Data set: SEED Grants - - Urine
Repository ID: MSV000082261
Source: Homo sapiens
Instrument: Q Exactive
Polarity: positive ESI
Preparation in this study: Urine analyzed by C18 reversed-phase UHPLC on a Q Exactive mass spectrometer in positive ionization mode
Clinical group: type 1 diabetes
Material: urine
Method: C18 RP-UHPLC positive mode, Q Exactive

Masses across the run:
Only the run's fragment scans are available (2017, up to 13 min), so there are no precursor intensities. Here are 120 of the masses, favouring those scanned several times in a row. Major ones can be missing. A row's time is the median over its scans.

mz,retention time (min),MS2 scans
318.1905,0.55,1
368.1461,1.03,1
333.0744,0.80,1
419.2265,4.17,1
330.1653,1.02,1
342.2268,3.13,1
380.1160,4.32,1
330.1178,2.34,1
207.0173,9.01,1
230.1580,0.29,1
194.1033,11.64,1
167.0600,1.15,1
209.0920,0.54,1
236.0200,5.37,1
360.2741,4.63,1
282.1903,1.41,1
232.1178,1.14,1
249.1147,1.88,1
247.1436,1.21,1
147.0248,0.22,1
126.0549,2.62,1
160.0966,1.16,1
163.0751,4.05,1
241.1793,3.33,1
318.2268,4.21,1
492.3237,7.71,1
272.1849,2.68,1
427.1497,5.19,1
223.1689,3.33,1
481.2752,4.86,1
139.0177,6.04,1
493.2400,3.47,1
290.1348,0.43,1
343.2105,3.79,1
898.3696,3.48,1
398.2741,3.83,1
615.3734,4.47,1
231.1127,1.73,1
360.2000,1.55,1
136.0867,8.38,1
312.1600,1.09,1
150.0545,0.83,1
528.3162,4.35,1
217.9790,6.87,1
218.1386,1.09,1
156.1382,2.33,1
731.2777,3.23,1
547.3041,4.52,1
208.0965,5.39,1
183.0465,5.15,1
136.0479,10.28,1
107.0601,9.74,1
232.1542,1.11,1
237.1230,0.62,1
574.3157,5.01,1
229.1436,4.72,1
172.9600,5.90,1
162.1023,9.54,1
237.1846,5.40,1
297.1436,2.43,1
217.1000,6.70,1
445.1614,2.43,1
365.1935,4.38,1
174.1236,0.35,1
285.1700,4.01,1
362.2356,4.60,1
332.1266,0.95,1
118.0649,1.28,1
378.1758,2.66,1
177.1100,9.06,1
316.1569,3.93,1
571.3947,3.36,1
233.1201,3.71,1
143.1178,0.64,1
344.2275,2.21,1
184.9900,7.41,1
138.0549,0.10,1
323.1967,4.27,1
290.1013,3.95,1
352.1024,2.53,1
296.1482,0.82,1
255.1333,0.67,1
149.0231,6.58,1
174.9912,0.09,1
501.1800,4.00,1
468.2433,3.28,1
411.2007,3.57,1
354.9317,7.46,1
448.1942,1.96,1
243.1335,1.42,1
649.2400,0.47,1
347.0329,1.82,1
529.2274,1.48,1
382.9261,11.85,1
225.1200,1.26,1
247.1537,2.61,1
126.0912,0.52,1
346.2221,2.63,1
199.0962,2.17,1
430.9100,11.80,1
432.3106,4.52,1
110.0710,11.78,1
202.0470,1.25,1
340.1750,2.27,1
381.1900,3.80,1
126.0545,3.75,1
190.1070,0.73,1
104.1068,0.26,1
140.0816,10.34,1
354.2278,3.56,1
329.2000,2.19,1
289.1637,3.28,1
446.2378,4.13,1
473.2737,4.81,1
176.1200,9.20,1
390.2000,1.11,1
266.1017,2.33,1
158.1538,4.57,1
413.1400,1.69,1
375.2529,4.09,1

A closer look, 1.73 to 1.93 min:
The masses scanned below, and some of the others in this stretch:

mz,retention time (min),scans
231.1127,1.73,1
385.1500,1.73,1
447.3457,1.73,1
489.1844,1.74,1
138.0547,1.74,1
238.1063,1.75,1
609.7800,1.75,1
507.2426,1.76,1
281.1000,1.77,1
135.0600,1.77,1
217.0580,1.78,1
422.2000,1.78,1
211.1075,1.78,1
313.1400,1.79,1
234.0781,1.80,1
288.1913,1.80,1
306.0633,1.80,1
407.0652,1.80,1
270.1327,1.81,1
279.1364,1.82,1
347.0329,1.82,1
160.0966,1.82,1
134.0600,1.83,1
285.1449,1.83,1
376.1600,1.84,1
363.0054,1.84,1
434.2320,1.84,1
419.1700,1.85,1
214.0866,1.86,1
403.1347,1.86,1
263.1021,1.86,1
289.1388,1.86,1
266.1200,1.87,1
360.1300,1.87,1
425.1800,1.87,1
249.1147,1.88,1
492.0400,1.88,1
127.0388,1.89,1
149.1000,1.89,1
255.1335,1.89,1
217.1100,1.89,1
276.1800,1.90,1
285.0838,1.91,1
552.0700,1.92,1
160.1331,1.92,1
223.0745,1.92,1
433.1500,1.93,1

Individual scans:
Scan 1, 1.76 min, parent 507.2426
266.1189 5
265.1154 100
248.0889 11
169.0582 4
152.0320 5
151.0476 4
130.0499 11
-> Best ion formula, uncertain: C22H36N4NaO8+. Confidence 0.80. Class: Carboxylic acids and derivatives.
Peaks:
- 130.0499 = C5H8NO3+
- 151.0476 = C5H8N2NaO2+
- 152.0320 = C5H7NNaO3+
- 169.0582 = C5H10N2NaO3+

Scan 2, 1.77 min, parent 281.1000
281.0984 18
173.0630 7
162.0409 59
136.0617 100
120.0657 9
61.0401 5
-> [M+H]+ of C10H12N6O4; best candidate, uncertain: 3-hydroxy-2-(7H-purin-6-ylcarbamoylamino)butanoic acid, CC(O)C(NC(=O)Nc1ncnc2nc[nH]c12)C(=O)O. Confidence 0.65.
Peaks:
- 120.0657 = C4H10NO3+
- 136.0617 = C5H6N5+
- 162.0409 = C6H4N5O+
- 281.0984 = precursor
Structure candidates for C10H12N6O4 [M+H]+, most likely first:
- 3-hydroxy-2-(7H-purin-6-ylcarbamoylamino)butanoic acid, CC(O)C(NC(=O)Nc1ncnc2nc[nH]c12)C(=O)O 0.65
- none of these 0.35

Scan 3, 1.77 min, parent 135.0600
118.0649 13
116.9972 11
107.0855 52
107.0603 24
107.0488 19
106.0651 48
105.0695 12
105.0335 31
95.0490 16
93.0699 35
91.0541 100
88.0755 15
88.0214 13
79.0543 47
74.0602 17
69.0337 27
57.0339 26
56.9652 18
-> Small ions: 88.0755 C4H10NO+, 74.0602 C3H8NO+, 57.0339 C3H5O+.

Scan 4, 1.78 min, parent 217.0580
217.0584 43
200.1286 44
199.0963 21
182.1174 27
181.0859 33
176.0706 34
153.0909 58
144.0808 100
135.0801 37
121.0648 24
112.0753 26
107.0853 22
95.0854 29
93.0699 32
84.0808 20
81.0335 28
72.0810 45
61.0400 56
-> Best ion formula, uncertain: C9H10N2NaO3+. This ion alone may not settle the call.

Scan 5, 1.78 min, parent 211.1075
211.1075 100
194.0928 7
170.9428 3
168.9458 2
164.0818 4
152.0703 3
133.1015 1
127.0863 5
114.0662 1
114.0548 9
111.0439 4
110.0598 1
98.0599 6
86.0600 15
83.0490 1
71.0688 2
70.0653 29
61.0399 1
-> [M+H]+ of C10H14N2O3; a weak lead is Cyclic-Pro-hyp, O=C1C2CC(O)CN2C(=O)C2CCCN12 or something close to it. Confidence 0.57. Class: Carboxylic acids and derivatives.
Peaks:
- 70.0653 = C4H8N+
- 83.0490 = C5H7O+
- 86.0600 = C4H8NO+
- 98.0599 = C5H8NO+
- 110.0598 = C6H8NO+
- 111.0439 = C6H7O2+
- 114.0548 = C5H8NO2+ (loss of C5H7NO)
- 127.0863 = C6H11N2O+ (loss of C4H4O2)
- 152.0703 = C8H10NO2+ (loss of C2H5NO)
- 211.1075 = precursor

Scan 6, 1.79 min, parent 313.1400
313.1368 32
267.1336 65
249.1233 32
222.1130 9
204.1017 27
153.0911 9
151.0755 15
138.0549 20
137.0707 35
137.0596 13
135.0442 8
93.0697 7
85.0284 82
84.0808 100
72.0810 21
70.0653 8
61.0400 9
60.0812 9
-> Best ion formula, uncertain: C14H21N2O6+. This scan alone may not settle the call. Confidence 0.66.
Peaks:
- 60.0812 = C3H10N+
- 70.0653 = C4H8N+
- 72.0810 = C4H10N+
- 84.0808 = C5H10N+
- 85.0284 = C4H5O2+
- 93.0697 = C7H9+
- 135.0442 = C8H7O2+
- 137.0596 = C8H9O2+
- 137.0707 = C7H9N2O+
- 138.0549 = C7H8NO2+
- 151.0755 = C9H11O2+
- 153.0911 = C9H13O2+
- 204.1017 = C12H14NO2+
- 222.1130 = C12H16NO3+ (loss of C2H5NO3)
- 249.1233 = C13H17N2O3+ (loss of CH2O2 + H2O)
- 267.1336 = C13H19N2O4+ (loss of CH2O2)
- 313.1368 = precursor

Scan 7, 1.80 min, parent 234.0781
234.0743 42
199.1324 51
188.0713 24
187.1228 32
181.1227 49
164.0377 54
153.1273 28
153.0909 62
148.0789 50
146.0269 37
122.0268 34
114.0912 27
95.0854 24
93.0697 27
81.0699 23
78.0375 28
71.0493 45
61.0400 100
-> Ion C9H16NO4S+, likely [M+H]+ of C9H15NO4S; structure open. Confidence 0.92.
Peaks:
- 71.0493 = C4H7O+
- 78.0375 = C2H8NS+
- 81.0699 = C6H9+
- 93.0697 = C7H9+
- 95.0854 = C7H11+
- 114.0912 = C6H12NO+
- 122.0268 = C3H8NO2S+
- 146.0269 = C5H8NO2S+ (loss of C4H8O2)
- 148.0789 = C6H14NOS+ (loss of C3H2O3)
- 153.0909 = C9H13O2+ (loss of H3NO2S)
- 164.0377 = C5H10NO3S+ (loss of C4H6O)
Structure candidates for C9H15NO4S [M+H]+, most likely first:
- CC(C)C(=O)NCCSC(=O)CC(=O)O 0.19
- none of these 0.81

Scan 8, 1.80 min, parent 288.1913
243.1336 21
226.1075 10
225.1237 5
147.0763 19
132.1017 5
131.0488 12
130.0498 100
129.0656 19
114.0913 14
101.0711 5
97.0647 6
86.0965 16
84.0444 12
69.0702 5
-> Likely the lipid FA 8:1 amide of glutamine (C13H22N2O4, [M+NH4]+). Confidence 0.80.
Peaks:
- 69.0702 = C5H9+
- 84.0444 = C4H6NO+
- 86.0965 = C5H12N+
- 97.0647 = C6H9O+
- 101.0711 = C4H9N2O+
- 114.0913 = C6H12NO+
- 129.0656 = C5H9N2O2+
- 130.0498 = C5H8NO3+
- 131.0488 = C9H7O+
- 132.1017 = C6H14NO2+
- 147.0763 = C5H11N2O3+
- 225.1237 = C11H17N2O3+
- 243.1336 = C11H19N2O4+ (loss of C2H7N)

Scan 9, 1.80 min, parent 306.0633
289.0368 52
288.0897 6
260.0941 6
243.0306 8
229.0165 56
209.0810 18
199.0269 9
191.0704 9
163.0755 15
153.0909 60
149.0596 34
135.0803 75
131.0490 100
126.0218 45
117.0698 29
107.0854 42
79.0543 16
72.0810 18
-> Formula candidates: C11H16NO7S+ 0.62; C14H13ClN3O3+ 0.10. If C11H16NO7S+: peaks explained: 289.0368 C11H13O7S+, 229.0165 C9H9O5S+, 209.0810 C11H13O4+, 199.0269 C5H11O6S+, 163.0755 C10H11O2+, 153.0909 C9H13O2+, 149.0596 C9H9O2+, 135.0803 C9H11O+, 131.0490 C9H7O+, 126.0218 C2H8NO3S+, 117.0698 C9H9+, 107.0854 C8H11+, 79.0543 C6H7+, 72.0810 C4H10N+. Mass differences fit NH3 to 289.0368.

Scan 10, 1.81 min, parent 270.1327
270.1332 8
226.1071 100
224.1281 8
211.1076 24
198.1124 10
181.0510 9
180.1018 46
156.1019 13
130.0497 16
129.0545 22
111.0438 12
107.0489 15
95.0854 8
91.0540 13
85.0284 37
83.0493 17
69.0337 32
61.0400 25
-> Best ion formula, uncertain: C13H20NO5+. Confidence 0.81.
Peaks:
- 69.0337 = C4H5O+
- 83.0493 = C5H7O+
- 85.0284 = C4H5O2+
- 91.0540 = C7H7+
- 95.0854 = C7H11+
- 107.0489 = C7H7O+
- 111.0438 = C6H7O2+
- 129.0545 = C6H9O3+
- 130.0497 = C5H8NO3+
- 156.1019 = C8H14NO2+
- 180.1018 = C10H14NO2+ (loss of C3H6O3)
- 198.1124 = C10H16NO3+ (loss of C3H4O2)
- 224.1281 = C12H18NO3+ (loss of CH2O2)
- 226.1071 = C11H16NO4+ (loss of C2H4O)
- 270.1332 = precursor

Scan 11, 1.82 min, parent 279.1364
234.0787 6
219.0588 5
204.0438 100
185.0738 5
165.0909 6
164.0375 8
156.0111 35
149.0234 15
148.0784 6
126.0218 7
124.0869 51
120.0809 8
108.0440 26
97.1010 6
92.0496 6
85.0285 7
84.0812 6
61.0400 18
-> Small ions: 120.0809 C8H10N+, 97.1010 C7H13+, 92.0496 C6H6N+, 85.0285 C4H5O2+, 84.0812 C5H10N+.

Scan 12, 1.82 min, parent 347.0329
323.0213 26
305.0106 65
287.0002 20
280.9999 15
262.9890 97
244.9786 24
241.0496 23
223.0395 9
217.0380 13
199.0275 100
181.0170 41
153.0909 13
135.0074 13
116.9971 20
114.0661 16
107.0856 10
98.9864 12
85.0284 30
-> Small ions: 114.0661 C4H8N3O+, 107.0856 C8H11+, 85.0284 C4H5O2+.

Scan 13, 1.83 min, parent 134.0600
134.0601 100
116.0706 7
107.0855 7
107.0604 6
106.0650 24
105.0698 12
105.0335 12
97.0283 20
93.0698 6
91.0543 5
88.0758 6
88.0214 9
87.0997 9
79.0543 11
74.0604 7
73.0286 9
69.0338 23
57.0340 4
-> Ion C8H8NO+, likely [M+H]+ of C8H7NO; structure open.

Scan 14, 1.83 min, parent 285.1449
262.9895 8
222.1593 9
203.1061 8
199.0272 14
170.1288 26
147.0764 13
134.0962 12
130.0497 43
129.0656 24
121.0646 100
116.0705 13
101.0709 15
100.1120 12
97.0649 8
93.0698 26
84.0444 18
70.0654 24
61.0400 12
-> Small ions: 147.0764 C5H11N2O3+, 134.0962 C9H12N+, 130.0497 C5H8NO3+, 129.0656 C5H9N2O2+, 116.0705 C5H10NO2+, 101.0709 C4H9N2O+, 100.1120 C6H14N+, 97.0649 C6H9O+, 93.0698 C7H9+, 84.0444 C4H6NO+, 70.0654 C4H8N+. Commonly read as 84.0444 (glutamate or glutamine fragment), 70.0654 (proline immonium), though other structures fit.

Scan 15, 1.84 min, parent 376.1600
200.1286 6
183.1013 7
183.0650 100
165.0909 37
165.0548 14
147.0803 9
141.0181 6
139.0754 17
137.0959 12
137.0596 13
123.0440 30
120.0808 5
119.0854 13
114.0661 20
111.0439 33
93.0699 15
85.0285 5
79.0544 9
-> Ion C16H26NO9+, likely [M+NH4]+ of C16H22O9; structure open. Confidence 0.76.
Peaks:
- 79.0544 = C6H7+
- 85.0285 = C4H5O2+
- 93.0699 = C7H9+
- 111.0439 = C6H7O2+
- 119.0854 = C9H11+
- 123.0440 = C7H7O2+
- 137.0596 = C8H9O2+
- 137.0959 = C9H13O+
- 139.0754 = C8H11O2+
- 141.0181 = C6H5O4+
- 147.0803 = C10H11O+
- 165.0548 = C9H9O3+
- 165.0909 = C10H13O2+
- 183.0650 = C9H11O4+
- 183.1013 = C10H15O3+
- 200.1286 = C10H18NO3+

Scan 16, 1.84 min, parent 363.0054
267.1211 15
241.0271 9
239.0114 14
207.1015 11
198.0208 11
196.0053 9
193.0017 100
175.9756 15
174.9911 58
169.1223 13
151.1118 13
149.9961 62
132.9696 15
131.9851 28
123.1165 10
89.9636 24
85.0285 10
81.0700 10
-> Small ions: 151.1118 C10H15O+, 123.1165 C9H15+, 85.0285 C4H5O2+, 81.0700 C6H9+.

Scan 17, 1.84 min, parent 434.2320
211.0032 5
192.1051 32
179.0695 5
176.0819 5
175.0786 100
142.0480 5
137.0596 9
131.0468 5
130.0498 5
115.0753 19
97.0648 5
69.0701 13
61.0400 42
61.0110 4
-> Formula candidates: C19H36N3O6S+ 0.15. Small ions: 130.0498 C5H8NO3+, 115.0753 C6H11O2+, 97.0648 C6H9O+, 69.0701 C5H9+.

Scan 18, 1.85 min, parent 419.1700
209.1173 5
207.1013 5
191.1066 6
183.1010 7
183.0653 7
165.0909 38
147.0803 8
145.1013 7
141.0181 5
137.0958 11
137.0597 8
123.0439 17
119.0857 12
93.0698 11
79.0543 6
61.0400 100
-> Formula candidates: C23H23N4O4+ 0.26. Small ions: 145.1013 C11H13+, 123.0439 C7H7O2+, 119.0857 C9H11+, 93.0698 C7H9+, 79.0543 C6H7+.

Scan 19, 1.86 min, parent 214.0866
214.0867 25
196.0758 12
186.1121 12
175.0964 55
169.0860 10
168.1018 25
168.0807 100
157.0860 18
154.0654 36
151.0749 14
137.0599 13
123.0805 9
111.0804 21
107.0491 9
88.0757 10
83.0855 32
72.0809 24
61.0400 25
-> Ion C13H12NO2+, likely [M+H]+ of C13H11NO2; structure open.

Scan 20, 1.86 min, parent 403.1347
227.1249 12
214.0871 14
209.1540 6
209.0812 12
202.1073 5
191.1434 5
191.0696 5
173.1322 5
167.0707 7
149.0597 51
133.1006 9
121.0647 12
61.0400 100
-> Small ions: 167.0707 C9H11O3+, 133.1006 C10H13+, 121.0647 C8H9O+.

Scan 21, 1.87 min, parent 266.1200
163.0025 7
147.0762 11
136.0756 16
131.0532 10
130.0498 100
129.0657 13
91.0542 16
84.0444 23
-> Small ions: 136.0756 C8H10NO+, 91.0542 C7H7+, 84.0444 C4H6NO+. Commonly read as 136.0756 (tyrosine immonium), 91.0542 (benzyl or tropylium), 84.0444 (glutamate or glutamine fragment), though other structures fit.

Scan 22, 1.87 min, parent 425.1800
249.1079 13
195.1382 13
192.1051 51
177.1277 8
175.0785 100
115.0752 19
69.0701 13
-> Small ions: 115.0752 C6H11O2+, 69.0701 C5H9+.

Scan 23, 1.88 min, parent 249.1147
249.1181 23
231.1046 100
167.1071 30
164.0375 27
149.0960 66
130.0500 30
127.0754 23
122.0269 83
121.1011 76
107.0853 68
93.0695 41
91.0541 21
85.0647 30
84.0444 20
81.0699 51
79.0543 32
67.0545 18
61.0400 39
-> Mass differences fit H2O to 231.1046. Small ions: 127.0754 C7H11O2+, 121.1011 C9H13+, 107.0853 C8H11+, 93.0695 C7H9+, 91.0541 C7H7+, 85.0647 C5H9O+, 81.0699 C6H9+, 79.0543 C6H7+, 67.0545 C5H7+. Commonly read as 91.0541 (benzyl or tropylium), though other structures fit.

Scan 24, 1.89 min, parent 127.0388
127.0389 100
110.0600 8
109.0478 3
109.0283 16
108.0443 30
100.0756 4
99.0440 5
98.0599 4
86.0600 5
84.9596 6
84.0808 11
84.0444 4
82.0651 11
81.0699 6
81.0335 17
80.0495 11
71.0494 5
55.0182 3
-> Mass differences fit H2O to 109.0283, CO to 99.0440, CH2O2 to 81.0335. Small ions: 109.0283 C6H5O2+, 99.0440 C5H7O2+, 81.0335 C5H5O+, 71.0494 C4H7O+, 55.0182 C3H3O+.

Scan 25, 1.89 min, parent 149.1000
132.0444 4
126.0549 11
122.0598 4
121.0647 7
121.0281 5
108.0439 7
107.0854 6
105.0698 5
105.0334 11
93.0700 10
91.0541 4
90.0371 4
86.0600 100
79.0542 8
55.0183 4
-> Not annotated.

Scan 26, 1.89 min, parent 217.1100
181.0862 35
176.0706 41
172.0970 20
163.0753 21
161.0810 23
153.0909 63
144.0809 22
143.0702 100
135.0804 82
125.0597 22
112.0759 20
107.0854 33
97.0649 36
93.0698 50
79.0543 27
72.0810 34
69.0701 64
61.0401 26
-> Small ions: 144.0809 C10H10N+, 112.0759 C6H10NO+, 107.0854 C8H11+, 97.0649 C6H9O+, 93.0698 C7H9+, 79.0543 C6H7+, 72.0810 C4H10N+, 69.0701 C5H9+.

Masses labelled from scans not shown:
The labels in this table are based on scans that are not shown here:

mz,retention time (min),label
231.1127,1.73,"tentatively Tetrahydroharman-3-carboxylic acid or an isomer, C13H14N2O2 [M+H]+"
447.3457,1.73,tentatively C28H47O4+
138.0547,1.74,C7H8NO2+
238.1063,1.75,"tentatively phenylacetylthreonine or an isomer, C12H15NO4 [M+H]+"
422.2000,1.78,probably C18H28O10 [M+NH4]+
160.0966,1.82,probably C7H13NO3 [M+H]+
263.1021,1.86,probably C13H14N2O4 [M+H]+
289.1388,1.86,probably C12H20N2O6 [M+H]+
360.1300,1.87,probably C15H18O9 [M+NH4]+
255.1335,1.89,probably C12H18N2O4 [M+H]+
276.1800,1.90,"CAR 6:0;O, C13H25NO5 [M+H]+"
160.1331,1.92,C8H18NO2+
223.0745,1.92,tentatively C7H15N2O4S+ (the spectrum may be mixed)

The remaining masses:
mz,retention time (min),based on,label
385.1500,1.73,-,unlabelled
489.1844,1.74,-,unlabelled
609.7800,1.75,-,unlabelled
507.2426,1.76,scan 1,tentatively C22H36N4NaO8+
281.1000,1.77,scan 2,"tentatively 3-hydroxy-2-(7H-purin-6-ylcarbamoylamino)butanoic acid, C10H12N6O4 [M+H]+"
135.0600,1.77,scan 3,unlabelled
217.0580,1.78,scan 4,tentatively C9H10N2NaO3+
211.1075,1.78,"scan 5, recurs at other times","tentatively Cyclic-Pro-hyp or an isomer, C10H14N2O3 [M+H]+ (perhaps background, or a peak's tail)"
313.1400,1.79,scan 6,tentatively C14H21N2O6+
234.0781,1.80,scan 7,probably C9H15NO4S [M+H]+
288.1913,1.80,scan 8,"likely FA 8:1 amide of glutamine, C13H22N2O4 [M+NH4]+"
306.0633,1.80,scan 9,unlabelled
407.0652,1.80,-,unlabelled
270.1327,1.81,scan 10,tentatively C13H20NO5+
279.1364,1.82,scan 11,unlabelled
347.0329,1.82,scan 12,unlabelled
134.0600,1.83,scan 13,probably C8H7NO [M+H]+
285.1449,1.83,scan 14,unlabelled
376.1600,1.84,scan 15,probably C16H22O9 [M+NH4]+
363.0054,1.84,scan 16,unlabelled
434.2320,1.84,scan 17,unlabelled
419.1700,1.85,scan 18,unlabelled
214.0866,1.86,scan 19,probably C13H11NO2 [M+H]+
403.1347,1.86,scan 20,unlabelled
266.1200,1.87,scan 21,unlabelled
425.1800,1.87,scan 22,unlabelled
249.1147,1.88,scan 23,unlabelled
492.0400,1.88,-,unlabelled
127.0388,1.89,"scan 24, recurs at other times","unlabelled (perhaps background, or a peak's tail)"
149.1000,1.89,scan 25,unlabelled
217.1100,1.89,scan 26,unlabelled
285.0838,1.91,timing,probably [M+Na]+ of the molecule that gives 263.1021 (C13H14N2O4)
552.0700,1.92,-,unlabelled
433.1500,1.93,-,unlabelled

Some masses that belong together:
- At 1.86 min, 2 masses probably come from one molecule, C13H14N2O4: 263.1021 [M+H]+ and 285.0838 [M+Na]+.